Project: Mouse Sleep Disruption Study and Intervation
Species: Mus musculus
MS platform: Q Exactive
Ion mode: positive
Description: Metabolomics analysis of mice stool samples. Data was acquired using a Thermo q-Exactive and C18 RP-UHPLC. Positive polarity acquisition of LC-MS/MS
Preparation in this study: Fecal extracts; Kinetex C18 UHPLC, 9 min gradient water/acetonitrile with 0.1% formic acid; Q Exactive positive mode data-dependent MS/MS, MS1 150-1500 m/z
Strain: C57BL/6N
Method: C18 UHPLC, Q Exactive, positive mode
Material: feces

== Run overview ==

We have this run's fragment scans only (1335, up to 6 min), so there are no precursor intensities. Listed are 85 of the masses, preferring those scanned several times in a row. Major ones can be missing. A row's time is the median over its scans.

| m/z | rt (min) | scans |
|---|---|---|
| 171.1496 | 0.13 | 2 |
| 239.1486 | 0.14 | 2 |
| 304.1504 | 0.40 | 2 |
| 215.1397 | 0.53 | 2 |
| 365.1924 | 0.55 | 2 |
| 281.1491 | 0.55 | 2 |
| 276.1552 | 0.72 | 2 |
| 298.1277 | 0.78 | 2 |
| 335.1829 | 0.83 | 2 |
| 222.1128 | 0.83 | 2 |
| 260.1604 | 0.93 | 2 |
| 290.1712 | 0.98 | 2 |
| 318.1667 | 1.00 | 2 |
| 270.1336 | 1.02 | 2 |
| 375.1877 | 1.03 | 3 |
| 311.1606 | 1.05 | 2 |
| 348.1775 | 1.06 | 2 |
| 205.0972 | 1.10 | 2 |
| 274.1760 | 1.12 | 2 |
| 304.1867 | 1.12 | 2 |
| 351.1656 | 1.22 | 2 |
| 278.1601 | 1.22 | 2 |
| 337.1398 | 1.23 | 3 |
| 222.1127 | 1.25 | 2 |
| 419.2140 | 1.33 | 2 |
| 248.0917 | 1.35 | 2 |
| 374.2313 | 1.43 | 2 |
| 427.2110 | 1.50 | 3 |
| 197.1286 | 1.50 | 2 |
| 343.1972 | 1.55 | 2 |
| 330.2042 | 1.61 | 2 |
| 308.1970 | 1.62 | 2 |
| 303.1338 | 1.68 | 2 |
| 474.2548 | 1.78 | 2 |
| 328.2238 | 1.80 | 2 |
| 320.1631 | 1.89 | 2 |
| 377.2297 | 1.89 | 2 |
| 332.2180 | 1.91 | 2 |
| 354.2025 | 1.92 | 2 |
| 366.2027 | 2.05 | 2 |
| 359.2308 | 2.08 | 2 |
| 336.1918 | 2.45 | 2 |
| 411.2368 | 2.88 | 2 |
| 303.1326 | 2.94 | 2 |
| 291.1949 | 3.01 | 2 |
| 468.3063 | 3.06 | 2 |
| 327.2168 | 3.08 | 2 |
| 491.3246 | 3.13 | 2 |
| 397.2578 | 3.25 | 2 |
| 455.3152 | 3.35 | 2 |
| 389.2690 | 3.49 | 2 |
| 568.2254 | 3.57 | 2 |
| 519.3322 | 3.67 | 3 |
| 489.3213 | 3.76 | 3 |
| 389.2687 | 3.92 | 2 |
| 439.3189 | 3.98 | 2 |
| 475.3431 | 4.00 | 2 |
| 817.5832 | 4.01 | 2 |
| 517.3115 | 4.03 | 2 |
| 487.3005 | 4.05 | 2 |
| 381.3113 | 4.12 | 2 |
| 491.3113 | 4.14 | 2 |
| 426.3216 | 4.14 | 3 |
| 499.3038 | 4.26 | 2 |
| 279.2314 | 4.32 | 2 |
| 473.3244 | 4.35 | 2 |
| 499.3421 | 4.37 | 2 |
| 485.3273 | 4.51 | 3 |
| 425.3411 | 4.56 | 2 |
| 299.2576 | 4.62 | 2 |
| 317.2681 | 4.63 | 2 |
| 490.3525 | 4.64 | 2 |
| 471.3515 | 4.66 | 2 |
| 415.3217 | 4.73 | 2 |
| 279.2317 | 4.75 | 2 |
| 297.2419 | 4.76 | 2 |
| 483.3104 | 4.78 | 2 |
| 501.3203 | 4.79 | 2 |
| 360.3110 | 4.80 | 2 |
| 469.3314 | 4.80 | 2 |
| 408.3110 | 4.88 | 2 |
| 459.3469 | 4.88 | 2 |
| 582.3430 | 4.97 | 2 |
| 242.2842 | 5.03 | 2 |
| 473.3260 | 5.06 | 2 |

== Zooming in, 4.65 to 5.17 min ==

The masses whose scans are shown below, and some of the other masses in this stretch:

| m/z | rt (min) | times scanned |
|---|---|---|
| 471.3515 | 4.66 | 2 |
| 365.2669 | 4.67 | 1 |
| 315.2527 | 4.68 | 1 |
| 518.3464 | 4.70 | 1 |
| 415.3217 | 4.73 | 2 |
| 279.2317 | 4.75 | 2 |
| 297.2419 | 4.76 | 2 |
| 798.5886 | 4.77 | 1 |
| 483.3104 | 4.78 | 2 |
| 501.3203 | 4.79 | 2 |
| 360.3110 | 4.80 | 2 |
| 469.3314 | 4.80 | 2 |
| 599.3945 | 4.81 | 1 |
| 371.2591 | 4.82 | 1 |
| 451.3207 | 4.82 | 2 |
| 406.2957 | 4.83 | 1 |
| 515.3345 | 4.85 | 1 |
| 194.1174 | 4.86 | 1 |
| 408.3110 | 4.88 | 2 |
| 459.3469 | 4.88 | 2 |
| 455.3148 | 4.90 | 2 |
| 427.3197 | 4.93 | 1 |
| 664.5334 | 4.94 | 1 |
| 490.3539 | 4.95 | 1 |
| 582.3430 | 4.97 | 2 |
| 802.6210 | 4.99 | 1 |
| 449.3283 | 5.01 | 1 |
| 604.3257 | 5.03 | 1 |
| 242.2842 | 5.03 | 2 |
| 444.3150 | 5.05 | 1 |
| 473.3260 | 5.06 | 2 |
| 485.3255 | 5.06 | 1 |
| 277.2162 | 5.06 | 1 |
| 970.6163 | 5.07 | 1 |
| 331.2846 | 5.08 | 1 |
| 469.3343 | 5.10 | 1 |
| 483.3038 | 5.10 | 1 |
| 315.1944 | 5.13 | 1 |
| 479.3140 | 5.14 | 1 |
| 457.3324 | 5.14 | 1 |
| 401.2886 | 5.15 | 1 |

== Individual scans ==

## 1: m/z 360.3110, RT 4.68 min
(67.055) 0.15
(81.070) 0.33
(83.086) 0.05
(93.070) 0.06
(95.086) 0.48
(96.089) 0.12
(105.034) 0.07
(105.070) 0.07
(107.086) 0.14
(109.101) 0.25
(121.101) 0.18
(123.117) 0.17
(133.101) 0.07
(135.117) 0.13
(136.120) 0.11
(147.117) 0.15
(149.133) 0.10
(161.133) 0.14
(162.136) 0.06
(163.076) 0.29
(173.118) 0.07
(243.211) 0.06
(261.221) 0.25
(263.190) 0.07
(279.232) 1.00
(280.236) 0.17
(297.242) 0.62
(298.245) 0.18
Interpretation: C20H42NO4+; most likely C20H38O4 as [M+NH4]+. No structure assigned. Estimated probability 0.84.
Peak assignments: 67.055 = C5H7+ | 81.070 = C6H9+ | 83.086 = C6H11+ | 93.070 = C7H9+ | 95.086 = C7H11+ | 105.034 = C7H5O+ | 105.070 = C8H9+ | 107.086 = C8H11+ | 109.101 = C8H13+ | 121.101 = C9H13+ | 123.117 = C9H15+ | 133.101 = C10H13+ | 135.117 = C10H15+ | 147.117 = C11H15+ | 149.133 = C11H17+ | 161.133 = C12H17+ | 173.118 = C9H17O3+ | 243.211 = C18H27+ | 261.221 = C18H29O+ | 279.232 = C18H31O2+ | 297.242 = C18H33O3+

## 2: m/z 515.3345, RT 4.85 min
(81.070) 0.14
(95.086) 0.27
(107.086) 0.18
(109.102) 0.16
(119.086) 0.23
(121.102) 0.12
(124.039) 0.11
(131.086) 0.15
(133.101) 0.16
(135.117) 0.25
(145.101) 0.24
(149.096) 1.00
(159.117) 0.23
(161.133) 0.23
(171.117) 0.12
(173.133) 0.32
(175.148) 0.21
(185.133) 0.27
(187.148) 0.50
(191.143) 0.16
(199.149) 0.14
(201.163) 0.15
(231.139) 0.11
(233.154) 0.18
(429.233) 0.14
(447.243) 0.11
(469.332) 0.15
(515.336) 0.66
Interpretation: C31H47O6+; most likely C31H46O6 as [M+H]+. No structure assigned. Estimated probability 0.81.
Peak assignments: 81.070 = C6H9+ | 95.086 = C7H11+ | 107.086 = C8H11+ | 109.102 = C8H13+ | 119.086 = C9H11+ | 121.102 = C9H13+ | 131.086 = C10H11+ | 133.101 = C10H13+ | 135.117 = C10H15+ | 145.101 = C11H13+ | 149.096 = C10H13O+ | 159.117 = C12H15+ | 161.133 = C12H17+ | 171.117 = C13H15+ | 173.133 = C13H17+ | 175.148 = C13H19+ | 185.133 = C14H17+ | 187.148 = C14H19+ | 191.143 = C13H19O+ | 199.149 = C15H19+ | 201.163 = C15H21+ | 231.139 = C15H19O2+ | 233.154 = C15H21O2+ | 469.332 = C30H45O4+ | 515.336 = C31H47O6+ (precursor)

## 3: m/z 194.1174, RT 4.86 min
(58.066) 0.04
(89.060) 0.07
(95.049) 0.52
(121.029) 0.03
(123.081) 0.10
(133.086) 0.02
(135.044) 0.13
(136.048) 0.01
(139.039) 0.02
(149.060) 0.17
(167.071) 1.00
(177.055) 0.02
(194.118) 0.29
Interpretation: The ion is C11H16NO2+.

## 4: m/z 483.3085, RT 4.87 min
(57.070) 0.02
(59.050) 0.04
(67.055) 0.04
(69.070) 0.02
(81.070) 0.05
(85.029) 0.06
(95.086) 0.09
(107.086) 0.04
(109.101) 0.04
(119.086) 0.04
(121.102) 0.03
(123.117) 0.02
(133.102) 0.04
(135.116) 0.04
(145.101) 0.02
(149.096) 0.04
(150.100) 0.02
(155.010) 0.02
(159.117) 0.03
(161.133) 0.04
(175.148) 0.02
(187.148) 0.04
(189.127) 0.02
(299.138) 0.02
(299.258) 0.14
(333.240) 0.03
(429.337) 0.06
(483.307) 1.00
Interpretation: Tentatively the lipid LPG O-17:1 (C23H47O8P, [M+H]+). A better scan would help confirm this. Estimated probability 0.56.
Peak assignments: 57.070 = C4H9+ | 59.050 = C3H7O+ | 67.055 = C5H7+ | 69.070 = C5H9+ | 81.070 = C6H9+ | 85.029 = C4H5O2+ | 95.086 = C7H11+ | 107.086 = C8H11+ | 109.101 = C8H13+ | 119.086 = C9H11+ | 121.102 = C9H13+ | 123.117 = C9H15+ | 133.102 = C10H13+ | 135.116 = C10H15+ | 145.101 = C11H13+ | 149.096 = C10H13O+ | 155.010 = C3H8O5P+ | 159.117 = C12H15+ | 161.133 = C12H17+ | 175.148 = C13H19+ | 187.148 = C14H19+ | 189.127 = C13H17O+ | 299.258 = C18H35O3+ | 483.307 = C23H48O8P+ (precursor)

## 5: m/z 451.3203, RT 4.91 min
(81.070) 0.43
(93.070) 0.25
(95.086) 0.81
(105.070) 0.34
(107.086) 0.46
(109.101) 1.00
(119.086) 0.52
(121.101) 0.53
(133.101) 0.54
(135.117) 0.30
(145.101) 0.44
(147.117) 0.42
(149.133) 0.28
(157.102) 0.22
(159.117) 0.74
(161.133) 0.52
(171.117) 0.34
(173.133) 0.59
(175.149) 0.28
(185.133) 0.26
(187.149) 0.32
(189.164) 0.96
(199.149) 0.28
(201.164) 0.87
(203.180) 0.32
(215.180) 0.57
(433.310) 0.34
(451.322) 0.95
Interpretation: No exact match. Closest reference: a known compound, CC(=CCCC(C)C1CCC2(C)C3=CCC4C(C)(C)C(=O)CCC4(C)C3CCC12C)C(=O)O ([M+H]+ 455.3520), shifted by -4.0313 (-H4). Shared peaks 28, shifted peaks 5. Likely C30H42O3, observed as [M+H]+. Probably four fewer hydrogens (two more double bonds or rings); the site is not known. Treat the relationship as a lead only.
Peak assignments: 81.070 = C6H9+ | 93.070 = C7H9+ | 95.086 = C7H11+ | 105.070 = C8H9+ | 107.086 = C8H11+ | 109.101 = C8H13+ | 119.086 = C9H11+ | 121.101 = C9H13+ | 133.101 = C10H13+ | 135.117 = C10H15+ | 145.101 = C11H13+ | 147.117 = C11H15+ | 149.133 = C11H17+ | 157.102 = C12H13+ | 159.117 = C12H15+ | 161.133 = C12H17+ | 171.117 = C13H15+ | 173.133 = C13H17+ | 175.149 = C13H19+ | 185.133 = C14H17+ | 187.149 = C14H19+ | 189.164 = C14H21+ | 199.149 = C15H19+ | 201.164 = C15H21+ | 203.180 = C15H23+ | 215.180 = C16H23+ | 433.310 = C30H41O2+ | 451.322 = C30H43O3+ (precursor)

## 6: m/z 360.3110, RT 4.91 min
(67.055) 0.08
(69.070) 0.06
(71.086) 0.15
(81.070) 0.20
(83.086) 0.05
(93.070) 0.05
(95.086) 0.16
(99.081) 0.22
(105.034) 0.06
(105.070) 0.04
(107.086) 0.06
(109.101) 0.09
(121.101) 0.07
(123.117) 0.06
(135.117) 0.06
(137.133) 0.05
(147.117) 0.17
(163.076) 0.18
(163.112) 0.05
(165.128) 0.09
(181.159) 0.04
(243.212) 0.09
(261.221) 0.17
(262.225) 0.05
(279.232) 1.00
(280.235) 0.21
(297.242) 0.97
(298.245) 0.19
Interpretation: C20H42NO4+; most likely C20H38O4 as [M+NH4]+. No structure assigned. Estimated probability 0.90.
Peak assignments: 67.055 = C5H7+ | 69.070 = C5H9+ | 71.086 = C5H11+ | 81.070 = C6H9+ | 83.086 = C6H11+ | 93.070 = C7H9+ | 95.086 = C7H11+ | 99.081 = C6H11O+ | 105.034 = C7H5O+ | 105.070 = C8H9+ | 107.086 = C8H11+ | 109.101 = C8H13+ | 121.101 = C9H13+ | 123.117 = C9H15+ | 135.117 = C10H15+ | 137.133 = C10H17+ | 147.117 = C11H15+ | 163.112 = C11H15O+ | 165.128 = C11H17O+ | 181.159 = C12H21O+ | 243.212 = C18H27+ | 261.221 = C18H29O+ | 279.232 = C18H31O2+ | 297.242 = C18H33O3+

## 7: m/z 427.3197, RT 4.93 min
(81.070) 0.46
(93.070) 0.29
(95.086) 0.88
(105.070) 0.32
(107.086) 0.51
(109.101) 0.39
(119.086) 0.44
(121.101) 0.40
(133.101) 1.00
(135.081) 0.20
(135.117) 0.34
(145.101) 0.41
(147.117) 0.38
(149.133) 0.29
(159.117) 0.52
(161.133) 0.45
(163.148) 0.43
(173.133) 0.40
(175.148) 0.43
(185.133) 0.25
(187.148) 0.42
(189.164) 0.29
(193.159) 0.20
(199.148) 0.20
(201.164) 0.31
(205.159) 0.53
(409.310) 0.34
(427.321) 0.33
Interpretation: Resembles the [M+H-H2O]+ spectrum of Asiatic Acid (CC1CCC2(C(=O)O)CCC3(C)C(=CCC4C5(C)CC(O)C(O)C(C)(CO)C5CCC43C)C2C1C, m/z 471.3469); the precursor differs by -C2H4O. 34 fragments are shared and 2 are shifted. That gives C28H43O3+. The link is tentative.
Peak assignments: 81.070 = C6H9+ | 93.070 = C7H9+ | 95.086 = C7H11+ | 105.070 = C8H9+ | 107.086 = C8H11+ | 109.101 = C8H13+ | 119.086 = C9H11+ | 121.101 = C9H13+ | 133.101 = C10H13+ | 135.117 = C10H15+ | 145.101 = C11H13+ | 147.117 = C11H15+ | 149.133 = C11H17+ | 159.117 = C12H15+ | 161.133 = C12H17+ | 163.148 = C12H19+ | 173.133 = C13H17+ | 175.148 = C13H19+ | 187.148 = C14H19+ | 189.164 = C14H21+ | 199.148 = C15H19+ | 201.164 = C15H21+ | 205.159 = C14H21O+ | 409.310 = C28H41O2+ | 427.321 = C28H43O3+ (precursor)

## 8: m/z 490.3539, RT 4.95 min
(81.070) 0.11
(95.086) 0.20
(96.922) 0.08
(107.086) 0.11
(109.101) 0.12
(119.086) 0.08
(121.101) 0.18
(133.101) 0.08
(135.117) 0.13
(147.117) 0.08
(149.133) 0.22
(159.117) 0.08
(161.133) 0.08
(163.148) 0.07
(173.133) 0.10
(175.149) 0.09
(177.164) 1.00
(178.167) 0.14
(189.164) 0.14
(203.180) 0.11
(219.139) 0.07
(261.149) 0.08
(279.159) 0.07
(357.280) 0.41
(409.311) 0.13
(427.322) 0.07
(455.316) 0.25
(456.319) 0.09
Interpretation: C29H48NO5+; most likely C29H44O5 as [M+NH4]+. No structure assigned. Estimated probability 0.88.
Peak assignments: 81.070 = C6H9+ | 95.086 = C7H11+ | 107.086 = C8H11+ | 109.101 = C8H13+ | 119.086 = C9H11+ | 121.101 = C9H13+ | 133.101 = C10H13+ | 135.117 = C10H15+ | 147.117 = C11H15+ | 149.133 = C11H17+ | 159.117 = C12H15+ | 161.133 = C12H17+ | 163.148 = C12H19+ | 173.133 = C13H17+ | 175.149 = C13H19+ | 177.164 = C13H21+ | 189.164 = C14H21+ | 203.180 = C15H23+ | 219.139 = C14H19O2+ | 261.149 = C16H21O3+ | 279.159 = C16H23O4+ | 357.280 = C24H37O2+ | 409.311 = C28H41O2+ | 427.322 = C28H43O3+ | 455.316 = C29H43O4+

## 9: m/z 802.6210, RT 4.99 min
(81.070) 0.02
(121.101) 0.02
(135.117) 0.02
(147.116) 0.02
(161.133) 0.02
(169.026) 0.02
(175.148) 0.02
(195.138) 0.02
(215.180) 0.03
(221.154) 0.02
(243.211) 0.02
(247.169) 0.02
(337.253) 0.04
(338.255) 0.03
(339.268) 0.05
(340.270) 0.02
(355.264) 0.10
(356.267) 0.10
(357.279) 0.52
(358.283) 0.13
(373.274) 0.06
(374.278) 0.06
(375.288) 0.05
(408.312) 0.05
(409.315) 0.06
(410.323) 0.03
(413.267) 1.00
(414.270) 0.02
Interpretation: The ion is C48H84NO8+. Another ion of the same compound would help confirm this. Estimated probability 0.96.
Peak assignments: 339.268 = C24H35O+ | 355.264 = C24H35O2+ | 357.279 = C24H37O2+ | 373.274 = C24H37O3+ | 375.288 = C24H39O3+ | 408.312 = C24H42NO4+ | 409.315 = C21H45O7+ | 413.267 = C26H37O4+

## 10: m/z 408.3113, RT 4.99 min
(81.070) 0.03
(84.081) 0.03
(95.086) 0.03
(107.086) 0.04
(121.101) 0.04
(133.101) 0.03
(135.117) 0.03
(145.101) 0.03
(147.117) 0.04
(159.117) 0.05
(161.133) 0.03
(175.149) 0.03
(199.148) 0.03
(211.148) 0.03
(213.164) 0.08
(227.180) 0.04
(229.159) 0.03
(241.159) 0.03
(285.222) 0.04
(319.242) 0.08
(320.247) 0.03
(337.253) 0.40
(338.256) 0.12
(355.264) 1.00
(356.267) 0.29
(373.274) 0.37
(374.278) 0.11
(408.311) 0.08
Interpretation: [M+NH4]+ of C24H38O4; a weak lead is 7alpha-hydroxy-3-oxo-5beta-cholan-24-oate, CC(CCC(=O)O)C1CCC2C3C(O)CC4CC(=O)CCC4(C)C3CCC12C or something close to it. Estimated probability 0.68. Likely class: Steroids and steroid derivatives.
Structure candidates for C24H38O4 [M+NH4]+, most likely first: 7alpha-hydroxy-3-oxo-5beta-cholan-24-oate, CC(CCC(=O)O)C1CCC2C3C(O)CC4CC(=O)CCC4(C)C3CCC12C (41%) | 12alpha-hydroxy-3-oxo-5beta-cholan-24-oate, CC(CCC(=O)O)C1CCC2C3CCC4CC(=O)CCC4(C)C3CC(O)C12C (24%) | 3beta-Hydroxy-11-oxo-5beta-cholan-24-oic Acid, CC(CCC(=O)O)C1CCC2C3CCC4CC(O)CCC4(C)C3C(=O)CC12C (6%) | CC(CCC(=O)O)C1CCC2C3CC(=O)C4CC(O)CCC4(C)C3CCC12C (5%) | not listed (24%)
Peak assignments: 107.086 = C8H11+ | 147.117 = C11H15+ | 159.117 = C12H15+ | 213.164 = C16H21+ | 319.242 = C24H31+ | 337.253 = C24H33O+ | 355.264 = C24H35O2+ | 373.274 = C24H37O3+ | 408.311 = C24H42NO4+ (precursor)

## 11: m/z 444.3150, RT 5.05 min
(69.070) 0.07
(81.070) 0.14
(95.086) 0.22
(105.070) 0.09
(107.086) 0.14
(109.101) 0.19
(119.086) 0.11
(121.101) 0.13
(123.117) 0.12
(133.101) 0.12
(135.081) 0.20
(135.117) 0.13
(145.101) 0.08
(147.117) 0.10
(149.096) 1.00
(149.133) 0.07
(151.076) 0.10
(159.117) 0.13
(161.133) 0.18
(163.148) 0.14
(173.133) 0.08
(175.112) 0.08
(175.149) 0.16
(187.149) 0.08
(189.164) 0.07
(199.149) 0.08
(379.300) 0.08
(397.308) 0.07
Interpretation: Candidate ion formulas, none certain: C24H46NO4S+, score 0.73. The first would be C24H45NO4S as [M+H]+. Assuming C24H46NO4S+: assigned product ions: 199.149 C15H19+, 189.164 C14H21+, 187.149 C14H19+, 175.149 C13H19+, 175.112 C12H15O+, 173.133 C13H17+, 163.148 C12H19+, 161.133 C12H17+, 159.117 C12H15+, 151.076 C9H11O2+, 149.133 C11H17+, 149.096 C10H13O+, 147.117 C11H15+, 145.101 C11H13+, 135.117 C10H15+, 135.081 C9H11O+, 133.101 C10H13+, 123.117 C9H15+, 121.101 C9H13+, 119.086 C9H11+, 109.101 C8H13+, 107.086 C8H11+, 105.070 C8H9+, 95.086 C7H11+, 81.070 C6H9+, 69.070 C5H9+. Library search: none.

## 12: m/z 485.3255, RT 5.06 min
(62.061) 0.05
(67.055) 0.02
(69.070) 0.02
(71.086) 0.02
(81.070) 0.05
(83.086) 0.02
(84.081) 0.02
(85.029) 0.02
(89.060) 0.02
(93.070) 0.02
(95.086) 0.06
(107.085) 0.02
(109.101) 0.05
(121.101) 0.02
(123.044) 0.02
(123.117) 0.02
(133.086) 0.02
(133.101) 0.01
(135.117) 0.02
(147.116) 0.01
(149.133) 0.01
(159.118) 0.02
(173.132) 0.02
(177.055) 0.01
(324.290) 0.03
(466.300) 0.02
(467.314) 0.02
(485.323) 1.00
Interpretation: Losses from the precursor: H2O to 467.314. By mass alone: 173.132 C13H17+, 159.118 C12H15+, 149.133 C11H17+, 135.117 C10H15+, 133.101 C10H13+, 123.117 C9H15+, 121.101 C9H13+, 109.101 C8H13+, 107.085 C8H11+, 95.086 C7H11+, 93.070 C7H9+, 89.060 C4H9O2+, 85.029 C4H5O2+, 84.081 C5H10N+, 83.086 C6H11+, 81.070 C6H9+, 71.086 C5H11+, 69.070 C5H9+, 67.055 C5H7+, 62.061 C2H8NO+. Possible markers: 89.060 (polyethylene glycol unit), 84.081 (lysine or pipecolate immonium). Candidate ion formulas, none certain: C25H45N2O7+, score 0.13. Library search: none.

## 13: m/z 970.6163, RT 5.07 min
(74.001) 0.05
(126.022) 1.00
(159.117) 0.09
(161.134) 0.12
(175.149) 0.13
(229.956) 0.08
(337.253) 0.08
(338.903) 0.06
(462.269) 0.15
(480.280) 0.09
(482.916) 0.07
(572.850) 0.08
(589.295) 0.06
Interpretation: By mass alone: 161.134 C12H17+, 159.117 C12H15+. Formula: undetermined. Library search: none.

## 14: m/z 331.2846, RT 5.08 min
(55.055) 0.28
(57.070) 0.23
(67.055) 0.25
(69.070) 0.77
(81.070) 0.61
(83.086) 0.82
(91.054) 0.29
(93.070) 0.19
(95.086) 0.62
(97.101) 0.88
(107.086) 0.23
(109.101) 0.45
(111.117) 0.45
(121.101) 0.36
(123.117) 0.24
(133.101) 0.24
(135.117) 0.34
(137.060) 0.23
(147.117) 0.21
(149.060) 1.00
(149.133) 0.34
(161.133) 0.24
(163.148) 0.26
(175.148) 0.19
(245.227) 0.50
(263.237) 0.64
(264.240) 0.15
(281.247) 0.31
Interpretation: Level 3: related to the [M+CH3OH+H]+ ion of Nephromopsic acid, CCCCCCCCCCCCCC1OC(=O)C(C)C1C(=O)O, with -CO (-27.9949 Da). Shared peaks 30, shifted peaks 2. So [M+CH3OH+H]+ of C18H34O3. Treat the relationship as a lead only.
Peak assignments: 55.055 = C4H7+ | 57.070 = C4H9+ | 67.055 = C5H7+ | 69.070 = C5H9+ | 81.070 = C6H9+ | 83.086 = C6H11+ | 91.054 = C7H7+ | 93.070 = C7H9+ | 95.086 = C7H11+ | 97.101 = C7H13+ | 107.086 = C8H11+ | 109.101 = C8H13+ | 111.117 = C8H15+ | 121.101 = C9H13+ | 123.117 = C9H15+ | 133.101 = C10H13+ | 135.117 = C10H15+ | 147.117 = C11H15+ | 149.133 = C11H17+ | 161.133 = C12H17+ | 175.148 = C13H19+ | 245.227 = C18H29+ | 263.237 = C18H31O+ | 281.247 = C18H33O2+

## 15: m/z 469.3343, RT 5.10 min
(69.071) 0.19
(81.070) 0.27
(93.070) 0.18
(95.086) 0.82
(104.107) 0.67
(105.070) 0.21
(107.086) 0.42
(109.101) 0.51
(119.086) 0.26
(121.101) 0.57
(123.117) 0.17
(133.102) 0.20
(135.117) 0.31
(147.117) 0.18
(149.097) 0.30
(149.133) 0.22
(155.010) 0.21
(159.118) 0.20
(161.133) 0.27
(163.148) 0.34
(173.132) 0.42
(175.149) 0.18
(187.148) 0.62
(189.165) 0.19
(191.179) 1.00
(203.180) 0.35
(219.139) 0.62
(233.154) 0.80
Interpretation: By mass alone: 163.148 C12H19+, 161.133 C12H17+, 159.118 C12H15+, 149.133 C11H17+, 149.097 C10H13O+, 147.117 C11H15+, 135.117 C10H15+, 133.102 C10H13+, 123.117 C9H15+, 121.101 C9H13+, 119.086 C9H11+, 109.101 C8H13+, 107.086 C8H11+, 105.070 C8H9+, 104.107 C5H14NO+, 95.086 C7H11+, 93.070 C7H9+, 81.070 C6H9+, 69.071 C5H9+. Possible markers: 104.107 (choline). Formula: undetermined. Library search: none.

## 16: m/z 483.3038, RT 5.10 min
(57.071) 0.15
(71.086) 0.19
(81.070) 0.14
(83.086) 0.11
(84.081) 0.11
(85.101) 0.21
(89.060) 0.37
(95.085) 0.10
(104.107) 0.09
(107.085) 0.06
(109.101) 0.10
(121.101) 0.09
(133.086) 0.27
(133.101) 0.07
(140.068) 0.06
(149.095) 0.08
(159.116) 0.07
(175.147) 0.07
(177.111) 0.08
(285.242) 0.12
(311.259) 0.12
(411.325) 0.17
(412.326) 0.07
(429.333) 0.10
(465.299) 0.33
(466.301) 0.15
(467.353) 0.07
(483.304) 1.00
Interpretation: By mass alone: 121.101 C9H13+, 109.101 C8H13+, 107.085 C8H11+, 104.107 C5H14NO+, 95.085 C7H11+, 89.060 C4H9O2+, 85.101 C6H13+, 84.081 C5H10N+, 83.086 C6H11+, 81.070 C6H9+, 71.086 C5H11+, 57.071 C4H9+. Possible markers: 104.107 (choline), 89.060 (polyethylene glycol unit), 84.081 (lysine or pipecolate immonium). Formula: undetermined. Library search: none.

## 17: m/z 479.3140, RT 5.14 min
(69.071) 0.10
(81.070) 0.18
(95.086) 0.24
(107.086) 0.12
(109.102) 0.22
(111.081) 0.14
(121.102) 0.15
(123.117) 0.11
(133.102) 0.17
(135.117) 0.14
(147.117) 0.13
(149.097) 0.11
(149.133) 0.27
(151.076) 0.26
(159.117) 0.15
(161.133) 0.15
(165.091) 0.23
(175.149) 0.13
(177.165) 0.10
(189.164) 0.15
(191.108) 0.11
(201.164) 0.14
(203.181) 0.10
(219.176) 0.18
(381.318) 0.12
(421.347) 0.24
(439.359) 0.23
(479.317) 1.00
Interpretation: The ion is C29H44NaO4+. Another ion of the same compound would help confirm this. Estimated probability 0.98.
Peak assignments: 69.071 = C5H9+ | 81.070 = C6H9+ | 95.086 = C7H11+ | 107.086 = C8H11+ | 109.102 = C8H13+ | 111.081 = C7H11O+ | 121.102 = C9H13+ | 123.117 = C9H15+ | 133.102 = C10H13+ | 135.117 = C10H15+ | 147.117 = C11H15+ | 149.097 = C10H13O+ | 149.133 = C11H17+ | 151.076 = C9H11O2+ | 159.117 = C12H15+ | 161.133 = C12H17+ | 165.091 = C10H13O2+ | 175.149 = C13H19+ | 177.165 = C13H21+ | 189.164 = C14H21+ | 191.108 = C12H15O2+ | 201.164 = C15H21+ | 219.176 = C15H23O+ | 381.318 = C27H41O+ | 479.317 = C29H44NaO4+ (precursor)

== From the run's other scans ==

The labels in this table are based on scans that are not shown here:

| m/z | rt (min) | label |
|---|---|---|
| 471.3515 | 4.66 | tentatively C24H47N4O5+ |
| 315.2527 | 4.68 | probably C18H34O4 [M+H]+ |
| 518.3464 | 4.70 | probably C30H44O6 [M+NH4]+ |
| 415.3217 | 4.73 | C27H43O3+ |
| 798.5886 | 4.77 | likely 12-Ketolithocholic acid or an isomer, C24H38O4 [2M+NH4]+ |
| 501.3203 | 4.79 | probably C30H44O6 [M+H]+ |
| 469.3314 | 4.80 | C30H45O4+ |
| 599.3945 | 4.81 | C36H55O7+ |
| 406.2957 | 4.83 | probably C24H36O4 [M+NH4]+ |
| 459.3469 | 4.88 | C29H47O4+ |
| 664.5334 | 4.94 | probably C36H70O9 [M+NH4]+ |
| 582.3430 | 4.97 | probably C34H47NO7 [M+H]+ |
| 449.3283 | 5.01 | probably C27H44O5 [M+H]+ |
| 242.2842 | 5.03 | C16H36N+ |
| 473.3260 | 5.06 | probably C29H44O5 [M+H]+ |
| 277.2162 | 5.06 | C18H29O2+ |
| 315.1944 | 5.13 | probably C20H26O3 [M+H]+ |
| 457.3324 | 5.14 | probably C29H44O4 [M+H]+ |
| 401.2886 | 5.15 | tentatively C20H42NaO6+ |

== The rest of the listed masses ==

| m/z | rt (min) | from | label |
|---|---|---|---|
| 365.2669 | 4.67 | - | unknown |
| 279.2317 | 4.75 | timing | probably [M+H-2H2O]+ of the molecule that gives 315.2527 (C18H34O4) |
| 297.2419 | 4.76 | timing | probably [M+H-H2O]+ of the molecule that gives 315.2527 (C18H34O4) |
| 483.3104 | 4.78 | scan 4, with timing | tentatively LPG O-17:1, C23H47O8P [M+H]+, though it may just be [M+H-H2O]+ of the molecule that gives 501.3203 (C30H44O6) |
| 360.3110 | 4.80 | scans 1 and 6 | probably C20H38O4 [M+NH4]+ |
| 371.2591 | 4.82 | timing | probably [M+H-H2O]+ of the molecule that gives 406.2957 (C24H36O4) |
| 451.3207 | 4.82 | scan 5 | probably C30H42O3 [M+H]+ |
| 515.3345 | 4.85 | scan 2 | probably C31H46O6 [M+H]+ |
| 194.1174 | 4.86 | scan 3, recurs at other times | probably C11H16NO2+ (perhaps background, or a peak's tail) |
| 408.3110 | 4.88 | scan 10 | tentatively 7alpha-hydroxy-3-oxo-5beta-cholan-24-oate or an isomer, C24H38O4 [M+NH4]+ |
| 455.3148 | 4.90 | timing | probably [M+H-H2O]+ of the molecule that gives 490.3539 (C29H44O5) |
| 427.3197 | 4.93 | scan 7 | C28H43O3+ |
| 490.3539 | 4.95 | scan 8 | probably C29H44O5 [M+NH4]+ |
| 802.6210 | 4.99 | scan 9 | probably C48H84NO8+ |
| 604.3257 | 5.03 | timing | probably [M+Na]+ of the molecule that gives 582.3430 (C34H47NO7) |
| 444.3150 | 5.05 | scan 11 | unknown |
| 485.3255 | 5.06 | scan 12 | unknown |
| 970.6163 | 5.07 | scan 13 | unknown |
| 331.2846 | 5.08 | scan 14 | probably C18H34O3 [M+CH3OH+H]+ |
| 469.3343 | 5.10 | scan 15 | unknown |
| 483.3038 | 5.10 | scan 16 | unknown |
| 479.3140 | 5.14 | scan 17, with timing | probably [M+Na]+ of the molecule that gives 457.3324 (C29H44O4) |

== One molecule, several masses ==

- At 4.68 min, 3 masses probably come from one molecule, C18H34O4: 315.2527 [M+H]+, 297.2419 [M+H-H2O]+ and 279.2317 [M+H-2H2O]+.
- At 4.83 min, 2 masses probably come from one molecule, C24H36O4: 406.2957 [M+NH4]+ and 371.2591 [M+H-H2O]+.
- At 4.95 min, 2 masses probably come from one molecule, C29H44O5: 490.3539 [M+NH4]+ and 455.3148 [M+H-H2O]+.
- At 4.97 min, 2 masses probably come from one molecule, C34H47NO7: 582.3430 [M+H]+ and 604.3257 [M+Na]+.
- At 5.14 min, 2 masses probably come from one molecule, C29H44O4: 457.3324 [M+H]+ and 479.3140 [M+Na]+.